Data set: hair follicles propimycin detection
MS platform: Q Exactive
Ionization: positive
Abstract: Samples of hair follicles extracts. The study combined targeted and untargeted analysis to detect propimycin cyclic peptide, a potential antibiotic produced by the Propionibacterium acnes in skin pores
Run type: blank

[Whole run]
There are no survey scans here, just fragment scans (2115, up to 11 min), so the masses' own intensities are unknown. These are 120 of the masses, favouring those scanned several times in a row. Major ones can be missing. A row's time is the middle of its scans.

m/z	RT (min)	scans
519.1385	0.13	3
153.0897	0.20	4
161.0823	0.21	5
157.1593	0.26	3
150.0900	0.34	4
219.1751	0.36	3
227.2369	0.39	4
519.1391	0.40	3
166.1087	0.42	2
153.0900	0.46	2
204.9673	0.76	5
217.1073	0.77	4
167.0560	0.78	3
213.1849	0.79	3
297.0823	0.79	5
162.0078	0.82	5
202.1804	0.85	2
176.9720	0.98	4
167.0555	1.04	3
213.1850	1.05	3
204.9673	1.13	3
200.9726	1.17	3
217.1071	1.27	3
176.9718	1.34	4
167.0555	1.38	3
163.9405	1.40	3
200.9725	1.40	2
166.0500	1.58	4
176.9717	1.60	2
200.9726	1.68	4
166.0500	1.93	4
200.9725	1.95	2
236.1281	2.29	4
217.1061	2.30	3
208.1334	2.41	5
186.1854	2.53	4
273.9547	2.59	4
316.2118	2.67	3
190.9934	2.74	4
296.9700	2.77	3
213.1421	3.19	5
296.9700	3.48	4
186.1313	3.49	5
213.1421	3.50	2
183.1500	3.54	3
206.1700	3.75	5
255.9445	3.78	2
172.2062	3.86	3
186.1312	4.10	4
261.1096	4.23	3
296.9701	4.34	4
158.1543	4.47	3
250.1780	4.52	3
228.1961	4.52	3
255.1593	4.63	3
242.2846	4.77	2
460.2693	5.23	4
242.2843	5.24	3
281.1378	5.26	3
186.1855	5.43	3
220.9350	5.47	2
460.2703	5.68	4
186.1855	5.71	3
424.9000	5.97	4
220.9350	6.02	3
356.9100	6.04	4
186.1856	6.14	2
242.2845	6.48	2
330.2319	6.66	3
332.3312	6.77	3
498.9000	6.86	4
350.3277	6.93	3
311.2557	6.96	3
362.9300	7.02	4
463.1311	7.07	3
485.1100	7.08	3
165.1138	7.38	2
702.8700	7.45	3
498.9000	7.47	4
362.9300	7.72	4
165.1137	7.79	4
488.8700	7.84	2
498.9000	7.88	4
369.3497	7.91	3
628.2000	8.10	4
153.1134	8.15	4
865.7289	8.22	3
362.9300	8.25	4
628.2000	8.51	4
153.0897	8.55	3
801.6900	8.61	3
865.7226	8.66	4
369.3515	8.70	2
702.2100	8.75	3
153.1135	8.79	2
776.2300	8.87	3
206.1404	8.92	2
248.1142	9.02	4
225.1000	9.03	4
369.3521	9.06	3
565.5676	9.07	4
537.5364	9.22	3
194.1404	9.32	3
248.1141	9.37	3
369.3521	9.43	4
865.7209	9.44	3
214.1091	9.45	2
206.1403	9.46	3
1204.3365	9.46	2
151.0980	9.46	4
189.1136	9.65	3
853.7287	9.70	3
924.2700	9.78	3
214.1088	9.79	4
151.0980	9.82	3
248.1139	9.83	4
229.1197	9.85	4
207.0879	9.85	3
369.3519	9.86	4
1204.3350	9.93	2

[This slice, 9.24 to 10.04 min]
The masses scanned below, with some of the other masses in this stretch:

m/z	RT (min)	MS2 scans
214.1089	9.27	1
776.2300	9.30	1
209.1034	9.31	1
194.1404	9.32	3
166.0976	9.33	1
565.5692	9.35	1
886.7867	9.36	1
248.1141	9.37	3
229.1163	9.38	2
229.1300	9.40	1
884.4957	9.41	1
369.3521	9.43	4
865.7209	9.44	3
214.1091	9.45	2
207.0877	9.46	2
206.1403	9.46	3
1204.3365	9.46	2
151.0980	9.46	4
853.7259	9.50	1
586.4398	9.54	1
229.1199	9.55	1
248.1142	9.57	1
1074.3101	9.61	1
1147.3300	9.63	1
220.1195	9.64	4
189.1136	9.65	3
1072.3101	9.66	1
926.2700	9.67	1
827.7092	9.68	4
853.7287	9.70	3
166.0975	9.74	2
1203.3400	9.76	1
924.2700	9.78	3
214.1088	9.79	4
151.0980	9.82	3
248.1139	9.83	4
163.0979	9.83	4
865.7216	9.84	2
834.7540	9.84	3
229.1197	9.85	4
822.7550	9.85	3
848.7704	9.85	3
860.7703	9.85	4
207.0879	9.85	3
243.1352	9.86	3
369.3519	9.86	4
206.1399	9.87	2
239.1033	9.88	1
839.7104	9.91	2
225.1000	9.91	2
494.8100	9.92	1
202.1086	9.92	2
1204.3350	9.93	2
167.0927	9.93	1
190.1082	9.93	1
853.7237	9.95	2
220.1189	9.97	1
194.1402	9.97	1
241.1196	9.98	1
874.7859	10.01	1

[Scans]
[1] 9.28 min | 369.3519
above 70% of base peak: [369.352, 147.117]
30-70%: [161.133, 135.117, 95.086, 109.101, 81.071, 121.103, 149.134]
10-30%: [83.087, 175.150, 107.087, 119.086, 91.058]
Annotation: Composition C27H45+; not identified further. Class: Steroids and steroid derivatives.
Peak formulas, by exact mass: 369.352 C27H45+ (precursor); 161.133 C12H17+; 147.117 C11H15+; 135.117 C10H15+; 121.103 C9H13+; 119.086 C9H11+; 109.101 C8H13+; 107.087 C8H11+; 95.086 C7H11+; 83.087 C6H11+; 81.071 C6H9+

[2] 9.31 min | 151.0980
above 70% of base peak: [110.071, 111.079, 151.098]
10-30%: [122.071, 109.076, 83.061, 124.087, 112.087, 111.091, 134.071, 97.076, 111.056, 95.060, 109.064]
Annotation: Composition C7H11N4+; not identified further.
Peak formulas, by exact mass: 151.098 C7H11N4+ (precursor); 134.071 C7H8N3+ (loss of NH3); 124.087 C6H10N3+ (loss of HCN); 122.071 C6H8N3+ (loss of CH3N); 112.087 C5H10N3+ (loss of C2HN); 111.091 C6H11N2+ (loss of CN2); 110.071 C5H8N3+ (loss of C2H3N); 109.076 C6H9N2+ (loss of CH2N2); 97.076 C5H9N2+ (loss of C2H2N2); 95.060 C5H7N2+ (loss of C2H4N2); 83.061 C4H7N2+ (loss of C3H4N2)

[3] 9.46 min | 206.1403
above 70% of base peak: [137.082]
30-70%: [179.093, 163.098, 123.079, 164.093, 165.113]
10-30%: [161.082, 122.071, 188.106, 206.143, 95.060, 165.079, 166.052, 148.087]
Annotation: Best ion formula, uncertain: C10H16N5+.
Peak formulas, by exact mass: 165.113 C8H13N4+ (loss of C2H3N); 164.093 C7H10N5+ (loss of C3H6); 163.098 C8H11N4+ (loss of C2H5N); 161.082 C8H9N4+ (loss of C2H7N); 148.087 C8H10N3+ (loss of C2H6N2); 137.082 C6H9N4+ (loss of C4H7N); 122.071 C6H8N3+ (loss of C4H8N2); 95.060 C5H7N2+

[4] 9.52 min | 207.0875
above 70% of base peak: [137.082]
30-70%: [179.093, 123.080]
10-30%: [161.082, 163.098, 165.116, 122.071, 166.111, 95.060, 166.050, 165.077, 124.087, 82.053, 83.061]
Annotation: Best ion formula, uncertain: C9H11N4O2+.
Peak formulas, by exact mass: 179.093 C8H11N4O+ (loss of CO); 165.077 C7H9N4O+ (loss of C2H2O); 163.098 C8H11N4+ (loss of CO2); 161.082 C8H9N4+ (loss of CH2O2); 137.082 C6H9N4+ (loss of C3H2O2); 124.087 C6H10N3+ (loss of C3HNO2); 122.071 C6H8N3+ (loss of C3H3NO2); 95.060 C5H7N2+; 83.061 C4H7N2+

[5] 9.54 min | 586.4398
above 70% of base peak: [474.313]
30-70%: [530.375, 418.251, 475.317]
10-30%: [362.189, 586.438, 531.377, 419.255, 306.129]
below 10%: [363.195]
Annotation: C36H61NO3P+; most likely C36H60NO3P as [M+H]+. No structure assigned.
Possible structures for C36H60NO3P [M+H]+ (probability): CCCCN(CCCC)P(=O)(Oc1ccc(C(C)(C)C)cc1C(C)(C)C)Oc1ccc(C(C)(C)C)cc1C(C)(C)C (in silico), p=0.11; CC(C)(C)c1cc(C(C)(C)C)c(OP(N)(=O)Oc2c(C(C)(C)C)cc(C(C)(C)C)cc2C(C)(C)C)c(C(C)(C)C)c1 (in silico), p=0.03; none of these, p=0.86
Peak formulas, by exact mass: 586.438 C36H61NO3P+ (precursor); 530.375 C32H53NO3P+ (loss of C4H8); 474.313 C28H45NO3P+; 418.251 C24H37NO3P+; 362.189 C20H29NO3P+

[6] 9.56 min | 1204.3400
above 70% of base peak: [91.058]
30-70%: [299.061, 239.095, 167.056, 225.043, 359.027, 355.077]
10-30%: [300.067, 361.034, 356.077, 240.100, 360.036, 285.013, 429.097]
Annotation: Likely siloxane background ion.

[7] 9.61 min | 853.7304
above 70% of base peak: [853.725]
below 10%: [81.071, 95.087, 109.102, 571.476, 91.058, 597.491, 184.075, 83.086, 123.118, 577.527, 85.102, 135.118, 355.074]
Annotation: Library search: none. No confident formula. Fragments with one fitting formula: 135.118 C10H15+, 123.118 C9H15+, 109.102 C8H13+, 95.087 C7H11+, 85.102 C6H13+, 83.086 C6H11+, 81.071 C6H9+.

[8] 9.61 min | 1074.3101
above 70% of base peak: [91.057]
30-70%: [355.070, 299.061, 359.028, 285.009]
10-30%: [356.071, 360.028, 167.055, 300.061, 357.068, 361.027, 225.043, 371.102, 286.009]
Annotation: Likely siloxane background ion.

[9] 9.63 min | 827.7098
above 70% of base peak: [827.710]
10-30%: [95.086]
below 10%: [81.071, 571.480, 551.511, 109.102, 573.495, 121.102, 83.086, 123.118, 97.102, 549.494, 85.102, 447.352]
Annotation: Best ion formula, uncertain: C51H96NaO6+. The call may need more than this one scan.
Peak formulas, by exact mass: 827.710 C51H96NaO6+ (precursor); 551.511 C37H68NaO+; 123.118 C9H15+; 121.102 C9H13+; 109.102 C8H13+; 97.102 C7H13+; 95.086 C7H11+; 85.102 C6H13+; 83.086 C6H11+; 81.071 C6H9+

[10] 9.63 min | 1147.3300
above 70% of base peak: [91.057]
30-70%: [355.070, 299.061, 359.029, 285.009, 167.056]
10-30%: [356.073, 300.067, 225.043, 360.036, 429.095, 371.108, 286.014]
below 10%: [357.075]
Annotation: Likely siloxane background ion.

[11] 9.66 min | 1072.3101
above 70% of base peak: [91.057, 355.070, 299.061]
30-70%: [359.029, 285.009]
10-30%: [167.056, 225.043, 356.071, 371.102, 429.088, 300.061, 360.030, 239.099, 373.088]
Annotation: Likely siloxane background ion.

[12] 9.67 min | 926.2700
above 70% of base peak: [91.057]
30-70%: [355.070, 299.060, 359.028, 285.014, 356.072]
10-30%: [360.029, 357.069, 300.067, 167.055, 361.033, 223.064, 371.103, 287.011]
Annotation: Likely siloxane background ion.

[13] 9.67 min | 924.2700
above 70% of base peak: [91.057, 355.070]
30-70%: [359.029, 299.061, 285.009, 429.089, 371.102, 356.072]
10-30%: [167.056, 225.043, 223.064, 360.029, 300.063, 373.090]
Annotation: Likely siloxane background ion.

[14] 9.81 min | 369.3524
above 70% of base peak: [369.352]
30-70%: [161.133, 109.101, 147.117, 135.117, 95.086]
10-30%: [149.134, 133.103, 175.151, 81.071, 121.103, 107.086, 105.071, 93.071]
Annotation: Composition C27H45+; not identified further.
Peak formulas, by exact mass: 369.352 C27H45+ (precursor); 161.133 C12H17+; 147.117 C11H15+; 135.117 C10H15+; 133.103 C10H13+; 121.103 C9H13+; 109.101 C8H13+; 107.086 C8H11+; 105.071 C8H9+; 95.086 C7H11+; 93.071 C7H9+; 81.071 C6H9+

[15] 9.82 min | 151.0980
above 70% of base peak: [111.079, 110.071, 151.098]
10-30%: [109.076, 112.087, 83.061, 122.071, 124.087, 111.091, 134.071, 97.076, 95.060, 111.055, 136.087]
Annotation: Composition C7H11N4+; not identified further.
Peak formulas, by exact mass: 151.098 C7H11N4+ (precursor); 134.071 C7H8N3+ (loss of NH3); 124.087 C6H10N3+ (loss of HCN); 122.071 C6H8N3+ (loss of CH3N); 112.087 C5H10N3+ (loss of C2HN); 111.091 C6H11N2+ (loss of CN2); 110.071 C5H8N3+ (loss of C2H3N); 109.076 C6H9N2+ (loss of CH2N2); 97.076 C5H9N2+ (loss of C2H2N2); 95.060 C5H7N2+ (loss of C2H4N2); 83.061 C4H7N2+ (loss of C3H4N2)

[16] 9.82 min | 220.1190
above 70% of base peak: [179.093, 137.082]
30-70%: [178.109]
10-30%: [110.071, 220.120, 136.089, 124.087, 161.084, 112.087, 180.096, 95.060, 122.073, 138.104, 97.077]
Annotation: Composition C10H14N5O+; not identified further.
Peak formulas, by exact mass: 220.120 C10H14N5O+ (precursor); 179.093 C8H11N4O+ (loss of C2H3N); 178.109 C8H12N5+ (loss of C2H2O); 137.082 C6H9N4+ (loss of C4H5NO); 124.087 C6H10N3+ (loss of C4H4N2O); 112.087 C5H10N3+; 110.071 C5H8N3+; 97.077 C5H9N2+; 95.060 C5H7N2+

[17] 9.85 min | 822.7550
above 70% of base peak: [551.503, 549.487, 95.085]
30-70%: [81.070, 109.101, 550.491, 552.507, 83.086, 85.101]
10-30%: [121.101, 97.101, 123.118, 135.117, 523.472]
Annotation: [M+NH4]+ of TG 48:1, C51H96O6 (rule-based lipid annotation).
Peak formulas, by exact mass: 551.503 C35H67O4+; 549.487 C35H65O4+; 523.472 C33H63O4+; 135.117 C10H15+; 123.118 C9H15+; 121.101 C9H13+; 109.101 C8H13+; 97.101 C7H13+; 95.085 C7H11+; 85.101 C6H13+; 83.086 C6H11+; 81.070 C6H9+

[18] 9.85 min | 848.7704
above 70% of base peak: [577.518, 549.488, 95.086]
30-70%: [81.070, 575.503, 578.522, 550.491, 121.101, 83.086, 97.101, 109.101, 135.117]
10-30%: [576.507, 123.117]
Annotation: [M+NH4]+ of TG 50:2, C53H98O6 (rule-based lipid annotation). Only the total of carbons and double bonds is known.
Peak formulas, by exact mass: 577.518 C37H69O4+; 575.503 C37H67O4+; 549.488 C35H65O4+; 135.117 C10H15+; 123.117 C9H15+; 121.101 C9H13+; 109.101 C8H13+; 97.101 C7H13+; 95.086 C7H11+; 83.086 C6H11+; 81.070 C6H9+

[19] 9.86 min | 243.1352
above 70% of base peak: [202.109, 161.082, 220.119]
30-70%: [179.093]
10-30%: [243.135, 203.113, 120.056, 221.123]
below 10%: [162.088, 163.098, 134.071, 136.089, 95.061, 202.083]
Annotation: Composition C12H15N6+; not identified further. Another ion of the same compound would help confirm this.
Peak formulas, by exact mass: 243.135 C12H15N6+ (precursor); 202.109 C10H12N5+ (loss of C2H3N); 163.098 C8H11N4+ (loss of C4H4N2); 161.082 C8H9N4+ (loss of C4H6N2); 134.071 C7H8N3+; 120.056 C6H6N3+; 95.061 C5H7N2+

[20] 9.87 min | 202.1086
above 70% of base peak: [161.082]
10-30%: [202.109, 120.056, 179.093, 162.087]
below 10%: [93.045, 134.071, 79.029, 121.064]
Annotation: Composition C10H12N5+; not identified further.
Peak formulas, by exact mass: 202.109 C10H12N5+ (precursor); 161.082 C8H9N4+ (loss of C2H3N); 134.071 C7H8N3+ (loss of C3H4N2); 120.056 C6H6N3+ (loss of C4H6N2); 93.045 C5H5N2+; 79.029 C4H3N2+

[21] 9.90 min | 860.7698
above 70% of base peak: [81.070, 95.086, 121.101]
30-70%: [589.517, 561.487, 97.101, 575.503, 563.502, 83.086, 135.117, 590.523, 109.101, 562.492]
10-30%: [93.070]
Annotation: Composition C54H102NO6+; not identified further.
Peak formulas, by exact mass: 589.517 C38H69O4+; 575.503 C37H67O4+; 563.502 C36H67O4+; 561.487 C36H65O4+; 135.117 C10H15+; 121.101 C9H13+; 109.101 C8H13+; 97.101 C7H13+; 95.086 C7H11+; 93.070 C7H9+; 83.086 C6H11+; 81.070 C6H9+

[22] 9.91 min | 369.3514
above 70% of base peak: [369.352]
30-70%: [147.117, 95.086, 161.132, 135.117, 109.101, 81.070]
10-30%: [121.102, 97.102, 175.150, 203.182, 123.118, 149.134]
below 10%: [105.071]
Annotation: Composition C27H45+; not identified further. Class: Steroids and steroid derivatives.
Peak formulas, by exact mass: 369.352 C27H45+ (precursor); 161.132 C12H17+; 149.134 C11H17+; 147.117 C11H15+; 135.117 C10H15+; 123.118 C9H15+; 121.102 C9H13+; 109.101 C8H13+; 105.071 C8H9+; 97.102 C7H13+; 95.086 C7H11+; 81.070 C6H9+

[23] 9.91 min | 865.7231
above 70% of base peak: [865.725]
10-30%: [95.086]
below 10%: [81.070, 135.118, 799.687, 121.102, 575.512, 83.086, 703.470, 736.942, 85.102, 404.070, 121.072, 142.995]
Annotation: Best ion formula, uncertain: C54H98NaO6+.
Peak formulas, by exact mass: 865.725 C54H98NaO6+ (precursor); 575.512 C39H68NaO+; 142.995 C3H4NaO5+; 135.118 C10H15+; 121.102 C9H13+; 95.086 C7H11+; 85.102 C6H13+; 83.086 C6H11+; 81.070 C6H9+

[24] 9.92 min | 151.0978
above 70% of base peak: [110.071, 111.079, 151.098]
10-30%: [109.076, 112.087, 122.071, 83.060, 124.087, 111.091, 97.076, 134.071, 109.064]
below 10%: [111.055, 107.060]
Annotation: Composition C7H11N4+; not identified further.
Peak formulas, by exact mass: 151.098 C7H11N4+ (precursor); 134.071 C7H8N3+ (loss of NH3); 124.087 C6H10N3+ (loss of HCN); 122.071 C6H8N3+ (loss of CH3N); 112.087 C5H10N3+ (loss of C2HN); 111.091 C6H11N2+ (loss of CN2); 110.071 C5H8N3+ (loss of C2H3N); 109.076 C6H9N2+ (loss of CH2N2); 107.060 C6H7N2+ (loss of CH4N2); 97.076 C5H9N2+ (loss of C2H2N2); 83.060 C4H7N2+ (loss of C3H4N2)

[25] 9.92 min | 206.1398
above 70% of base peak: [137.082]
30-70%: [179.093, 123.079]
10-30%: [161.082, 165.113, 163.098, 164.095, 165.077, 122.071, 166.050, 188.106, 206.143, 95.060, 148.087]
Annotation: Best ion formula, uncertain: C10H16N5+.
Peak formulas, by exact mass: 165.113 C8H13N4+ (loss of C2H3N); 163.098 C8H11N4+ (loss of C2H5N); 161.082 C8H9N4+ (loss of C2H7N); 148.087 C8H10N3+ (loss of C2H6N2); 137.082 C6H9N4+ (loss of C4H7N); 122.071 C6H8N3+ (loss of C4H8N2); 95.060 C5H7N2+

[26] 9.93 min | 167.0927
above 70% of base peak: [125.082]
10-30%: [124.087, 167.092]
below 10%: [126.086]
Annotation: C7H11N4O+; most likely C7H10N4O as [M+H]+. No structure assigned. Class: Organonitrogen compounds.
Possible structures for C7H10N4O [M+H]+ (probability): CC(=O)Nc1nc(C)nc(C)n1 (in silico), p=0.06; CC(=O)Nc1nnc(C)c(C)n1 (in silico), p=0.05; N-[6-(methylamino)pyrimidin-4-yl]acetamide, CNc1cc(NC(C)=O)ncn1, p=0.04; none of these, p=0.85
Peak formulas, by exact mass: 167.092 C7H11N4O+ (precursor); 125.082 C5H9N4+ (loss of C2H2O); 124.087 C6H10N3+ (loss of HNCO)

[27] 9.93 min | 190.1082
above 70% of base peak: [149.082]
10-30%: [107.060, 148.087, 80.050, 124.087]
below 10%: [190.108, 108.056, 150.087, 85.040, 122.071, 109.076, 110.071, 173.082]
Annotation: Composition C9H12N5+; not identified further.
Peak formulas, by exact mass: 190.108 C9H12N5+ (precursor); 149.082 C7H9N4+ (loss of C2H3N); 148.087 C8H10N3+ (loss of CH2N2); 124.087 C6H10N3+ (loss of C3H2N2); 122.071 C6H8N3+ (loss of C3H4N2); 108.056 C5H6N3+ (loss of C4H6N2); 107.060 C6H7N2+ (loss of C3H5N3); 80.050 C5H6N+

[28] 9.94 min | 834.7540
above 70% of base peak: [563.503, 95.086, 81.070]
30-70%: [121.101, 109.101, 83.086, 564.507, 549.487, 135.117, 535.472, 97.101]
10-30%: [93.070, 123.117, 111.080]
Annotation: Level 3: TG 49:2 | C52H96O6 | [M+NH4]+.
Peak formulas, by exact mass: 563.503 C36H67O4+; 549.487 C35H65O4+; 535.472 C34H63O4+; 135.117 C10H15+; 123.117 C9H15+; 121.101 C9H13+; 111.080 C7H11O+; 109.101 C8H13+; 97.101 C7H13+; 95.086 C7H11+; 93.070 C7H9+; 83.086 C6H11+; 81.070 C6H9+

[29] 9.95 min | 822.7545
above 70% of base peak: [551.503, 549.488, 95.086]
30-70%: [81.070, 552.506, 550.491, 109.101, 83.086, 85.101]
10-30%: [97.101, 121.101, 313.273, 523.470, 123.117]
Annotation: Lipid: TG 48:1 (C51H96O6, [M+NH4]+). Only the total of carbons and double bonds is known.
Peak formulas, by exact mass: 551.503 C35H67O4+; 549.488 C35H65O4+; 523.470 C33H63O4+; 313.273 C19H37O3+; 123.117 C9H15+; 121.101 C9H13+; 109.101 C8H13+; 97.101 C7H13+; 95.086 C7H11+; 85.101 C6H13+; 83.086 C6H11+; 81.070 C6H9+

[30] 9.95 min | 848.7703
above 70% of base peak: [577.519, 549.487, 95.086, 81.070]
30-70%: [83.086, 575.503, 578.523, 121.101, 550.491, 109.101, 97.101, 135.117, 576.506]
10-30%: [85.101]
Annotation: Level 3: TG 50:2 | C53H98O6 | [M+NH4]+.
Peak formulas, by exact mass: 577.519 C37H69O4+; 575.503 C37H67O4+; 549.487 C35H65O4+; 135.117 C10H15+; 121.101 C9H13+; 109.101 C8H13+; 97.101 C7H13+; 95.086 C7H11+; 85.101 C6H13+; 83.086 C6H11+; 81.070 C6H9+

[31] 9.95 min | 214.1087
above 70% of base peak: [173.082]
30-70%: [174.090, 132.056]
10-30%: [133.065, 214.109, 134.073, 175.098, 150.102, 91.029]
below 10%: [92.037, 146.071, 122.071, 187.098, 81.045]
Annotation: Composition C11H12N5+; not identified further.
Peak formulas, by exact mass: 214.109 C11H12N5+ (precursor); 187.098 C10H11N4+ (loss of HCN); 175.098 C9H11N4+ (loss of C2HN); 173.082 C9H9N4+ (loss of C2H3N); 146.071 C8H8N3+ (loss of C3H4N2); 134.073 C7H8N3+ (loss of C4H4N2); 132.056 C7H6N3+ (loss of C4H6N2); 122.071 C6H8N3+ (loss of C5H4N2); 91.029 C5H3N2+; 81.045 C4H5N2+

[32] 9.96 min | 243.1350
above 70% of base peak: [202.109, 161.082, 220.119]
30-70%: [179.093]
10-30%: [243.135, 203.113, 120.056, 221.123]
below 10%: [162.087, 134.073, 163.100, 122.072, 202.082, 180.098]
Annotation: Composition C12H15N6+; not identified further. Another ion of the same compound would help confirm this.
Peak formulas, by exact mass: 243.135 C12H15N6+ (precursor); 202.109 C10H12N5+ (loss of C2H3N); 161.082 C8H9N4+ (loss of C4H6N2); 120.056 C6H6N3+

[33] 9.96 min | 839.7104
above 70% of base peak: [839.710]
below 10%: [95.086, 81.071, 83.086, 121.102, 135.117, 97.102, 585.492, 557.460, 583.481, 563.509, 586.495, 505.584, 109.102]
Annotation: Best ion formula, uncertain: C52H96NaO6+.
Peak formulas, by exact mass: 839.710 C52H96NaO6+ (precursor); 585.492 C38H65O4+; 557.460 C36H61O4+; 135.117 C10H15+; 121.102 C9H13+; 109.102 C8H13+; 97.102 C7H13+; 95.086 C7H11+; 83.086 C6H11+; 81.071 C6H9+

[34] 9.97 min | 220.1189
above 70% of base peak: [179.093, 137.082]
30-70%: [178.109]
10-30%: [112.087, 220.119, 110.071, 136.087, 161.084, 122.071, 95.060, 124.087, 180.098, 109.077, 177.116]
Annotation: Best ion formula, uncertain: C10H14N5O+.
Peak formulas, by exact mass: 220.119 C10H14N5O+ (precursor); 179.093 C8H11N4O+ (loss of C2H3N); 178.109 C8H12N5+ (loss of C2H2O); 137.082 C6H9N4+ (loss of C4H5NO); 136.087 C7H10N3+ (loss of C3H4N2O); 124.087 C6H10N3+ (loss of C4H4N2O); 122.071 C6H8N3+ (loss of C4H6N2O); 112.087 C5H10N3+; 110.071 C5H8N3+; 109.077 C6H9N2+; 95.060 C5H7N2+

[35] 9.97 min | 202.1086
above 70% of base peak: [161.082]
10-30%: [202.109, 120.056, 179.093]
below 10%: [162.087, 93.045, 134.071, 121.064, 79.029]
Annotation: Composition C10H12N5+; not identified further.
Peak formulas, by exact mass: 202.109 C10H12N5+ (precursor); 161.082 C8H9N4+ (loss of C2H3N); 134.071 C7H8N3+ (loss of C3H4N2); 120.056 C6H6N3+ (loss of C4H6N2); 93.045 C5H5N2+

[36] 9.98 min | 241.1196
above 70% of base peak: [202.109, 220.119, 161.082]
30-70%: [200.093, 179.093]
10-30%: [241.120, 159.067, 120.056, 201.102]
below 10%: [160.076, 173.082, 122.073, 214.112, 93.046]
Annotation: C10H14N6Na+; most likely C10H14N6 as [M+Na]+. No structure assigned. Another ion of the same compound would help confirm this.
Peak formulas, by exact mass: 241.120 C10H14N6Na+ (precursor); 202.109 C10H12N5+ (loss of H2NNa); 200.093 C10H10N5+; 173.082 C9H9N4+ (loss of CH5N2Na); 161.082 C8H9N4+ (loss of C2H5N2Na); 159.067 C8H7N4+ (loss of C2H7N2Na); 122.073 C6H8N3+; 120.056 C6H6N3+; 93.046 C5H5N2+

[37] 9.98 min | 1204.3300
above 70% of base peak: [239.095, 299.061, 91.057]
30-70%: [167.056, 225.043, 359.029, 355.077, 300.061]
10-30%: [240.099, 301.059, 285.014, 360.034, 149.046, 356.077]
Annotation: Likely siloxane background ion.

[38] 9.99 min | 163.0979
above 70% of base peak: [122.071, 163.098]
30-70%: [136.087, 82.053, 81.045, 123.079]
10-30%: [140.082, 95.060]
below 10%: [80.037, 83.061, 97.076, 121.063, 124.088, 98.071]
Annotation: Composition C8H11N4+; not identified further.
Peak formulas, by exact mass: 163.098 C8H11N4+ (precursor); 136.087 C7H10N3+ (loss of HCN); 124.088 C6H10N3+ (loss of C2HN); 122.071 C6H8N3+ (loss of C2H3N); 98.071 C4H8N3+ (loss of C4H3N); 97.076 C5H9N2+ (loss of C3H2N2); 95.060 C5H7N2+ (loss of C3H4N2); 83.061 C4H7N2+ (loss of C4H4N2); 81.045 C4H5N2+ (loss of C4H6N2)

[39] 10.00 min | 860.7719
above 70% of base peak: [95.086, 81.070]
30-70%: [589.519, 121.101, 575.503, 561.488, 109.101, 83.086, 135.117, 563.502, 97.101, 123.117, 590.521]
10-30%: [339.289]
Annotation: Composition C54H102NO6+; not identified further. Class: Glycerolipids.
Peak formulas, by exact mass: 589.519 C38H69O4+; 575.503 C37H67O4+; 563.502 C36H67O4+; 561.488 C36H65O4+; 339.289 C21H39O3+; 135.117 C10H15+; 123.117 C9H15+; 121.101 C9H13+; 109.101 C8H13+; 97.101 C7H13+; 95.086 C7H11+; 83.086 C6H11+; 81.070 C6H9+

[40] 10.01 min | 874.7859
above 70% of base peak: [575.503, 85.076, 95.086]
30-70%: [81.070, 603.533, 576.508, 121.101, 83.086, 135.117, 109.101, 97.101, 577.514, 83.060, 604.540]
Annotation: Composition C55H104NO6+; not identified further.
Peak formulas, by exact mass: 603.533 C39H71O4+; 577.514 C37H69O4+; 575.503 C37H67O4+; 135.117 C10H15+; 121.101 C9H13+; 109.101 C8H13+; 97.101 C7H13+; 95.086 C7H11+; 83.086 C6H11+; 81.070 C6H9+

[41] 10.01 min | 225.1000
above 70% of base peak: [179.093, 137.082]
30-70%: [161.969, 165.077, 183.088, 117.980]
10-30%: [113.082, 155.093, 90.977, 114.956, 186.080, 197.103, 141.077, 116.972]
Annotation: Best ion formula, uncertain: C9H13N4O3+. Another ion of the same compound would help confirm this.
Peak formulas, by exact mass: 197.103 C8H13N4O2+ (loss of CO); 183.088 C7H11N4O2+ (loss of C2H2O); 179.093 C8H11N4O+ (loss of CH2O2); 165.077 C7H9N4O+ (loss of C2H4O2); 155.093 C6H11N4O+ (loss of C3H2O2); 141.077 C5H9N4O+ (loss of C4H4O2); 137.082 C6H9N4+ (loss of C3H4O3); 113.082 C4H9N4+

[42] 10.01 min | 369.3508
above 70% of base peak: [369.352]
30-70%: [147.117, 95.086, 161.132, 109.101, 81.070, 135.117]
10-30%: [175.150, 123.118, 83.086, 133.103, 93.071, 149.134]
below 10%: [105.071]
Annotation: Composition C27H45+; not identified further. Class: Steroids and steroid derivatives.
Peak formulas, by exact mass: 369.352 C27H45+ (precursor); 161.132 C12H17+; 149.134 C11H17+; 147.117 C11H15+; 135.117 C10H15+; 133.103 C10H13+; 123.118 C9H15+; 109.101 C8H13+; 105.071 C8H9+; 95.086 C7H11+; 93.071 C7H9+; 83.086 C6H11+; 81.070 C6H9+

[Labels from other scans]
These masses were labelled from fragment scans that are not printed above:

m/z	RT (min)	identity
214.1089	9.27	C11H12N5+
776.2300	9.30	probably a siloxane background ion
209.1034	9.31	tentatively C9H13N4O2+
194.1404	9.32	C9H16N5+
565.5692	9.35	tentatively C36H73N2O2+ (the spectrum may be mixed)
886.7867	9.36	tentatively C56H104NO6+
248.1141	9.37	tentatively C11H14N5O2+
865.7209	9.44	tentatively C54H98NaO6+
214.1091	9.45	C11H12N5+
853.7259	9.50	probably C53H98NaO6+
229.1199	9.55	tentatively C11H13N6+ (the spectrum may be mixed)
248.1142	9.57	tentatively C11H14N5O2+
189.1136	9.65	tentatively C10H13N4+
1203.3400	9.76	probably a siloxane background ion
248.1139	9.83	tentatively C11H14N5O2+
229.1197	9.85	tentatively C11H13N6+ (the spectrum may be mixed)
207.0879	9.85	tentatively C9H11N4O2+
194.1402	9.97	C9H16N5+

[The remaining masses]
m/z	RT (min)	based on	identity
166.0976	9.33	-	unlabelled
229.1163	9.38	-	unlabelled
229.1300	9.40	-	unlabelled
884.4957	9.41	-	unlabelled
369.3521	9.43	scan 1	C27H45+
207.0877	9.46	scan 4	tentatively C9H11N4O2+
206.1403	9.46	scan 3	tentatively C10H16N5+
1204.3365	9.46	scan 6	probably a siloxane background ion
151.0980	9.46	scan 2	C7H11N4+
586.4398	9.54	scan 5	probably C36H60NO3P [M+H]+
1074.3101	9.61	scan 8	probably a siloxane background ion
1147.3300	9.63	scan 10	probably a siloxane background ion
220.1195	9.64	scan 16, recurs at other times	C10H14N5O+ (perhaps background, or a peak's tail)
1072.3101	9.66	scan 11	probably a siloxane background ion
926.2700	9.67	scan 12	probably a siloxane background ion
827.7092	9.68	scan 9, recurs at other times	tentatively C51H96NaO6+ (perhaps background, or a peak's tail)
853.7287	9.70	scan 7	unlabelled
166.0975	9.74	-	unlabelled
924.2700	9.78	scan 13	probably a siloxane background ion
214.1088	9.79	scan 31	C11H12N5+
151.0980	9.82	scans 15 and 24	C7H11N4+
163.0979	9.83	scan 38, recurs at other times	C8H11N4+ (perhaps background, or a peak's tail)
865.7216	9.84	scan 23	tentatively C54H98NaO6+
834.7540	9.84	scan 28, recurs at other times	TG 49:2, C52H96O6 [M+NH4]+ (perhaps background, or a peak's tail)
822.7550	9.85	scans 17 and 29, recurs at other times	TG 48:1, C51H96O6 [M+NH4]+ (perhaps background, or a peak's tail)
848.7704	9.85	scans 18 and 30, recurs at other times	TG 50:2, C53H98O6 [M+NH4]+ (perhaps background, or a peak's tail)
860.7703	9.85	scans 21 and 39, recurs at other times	C54H102NO6+ (perhaps background, or a peak's tail)
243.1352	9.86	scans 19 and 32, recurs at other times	probably C12H15N6+ (perhaps background, or a peak's tail)
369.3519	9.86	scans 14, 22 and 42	C27H45+
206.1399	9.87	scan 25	tentatively C10H16N5+
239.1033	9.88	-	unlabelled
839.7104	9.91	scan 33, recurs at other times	tentatively C52H96NaO6+ (perhaps background, or a peak's tail)
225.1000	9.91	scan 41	tentatively C9H13N4O3+
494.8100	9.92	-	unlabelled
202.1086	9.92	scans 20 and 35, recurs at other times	C10H12N5+ (perhaps background, or a peak's tail)
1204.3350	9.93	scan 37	probably a siloxane background ion
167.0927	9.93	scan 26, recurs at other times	probably C7H10N4O [M+H]+ (perhaps background, or a peak's tail)
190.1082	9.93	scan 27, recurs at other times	C9H12N5+ (perhaps background, or a peak's tail)
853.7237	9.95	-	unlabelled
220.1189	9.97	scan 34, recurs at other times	tentatively C10H14N5O+ (perhaps background, or a peak's tail)
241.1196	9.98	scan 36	probably C10H14N6 [M+Na]+
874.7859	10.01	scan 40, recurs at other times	C55H104NO6+ (perhaps background, or a peak's tail)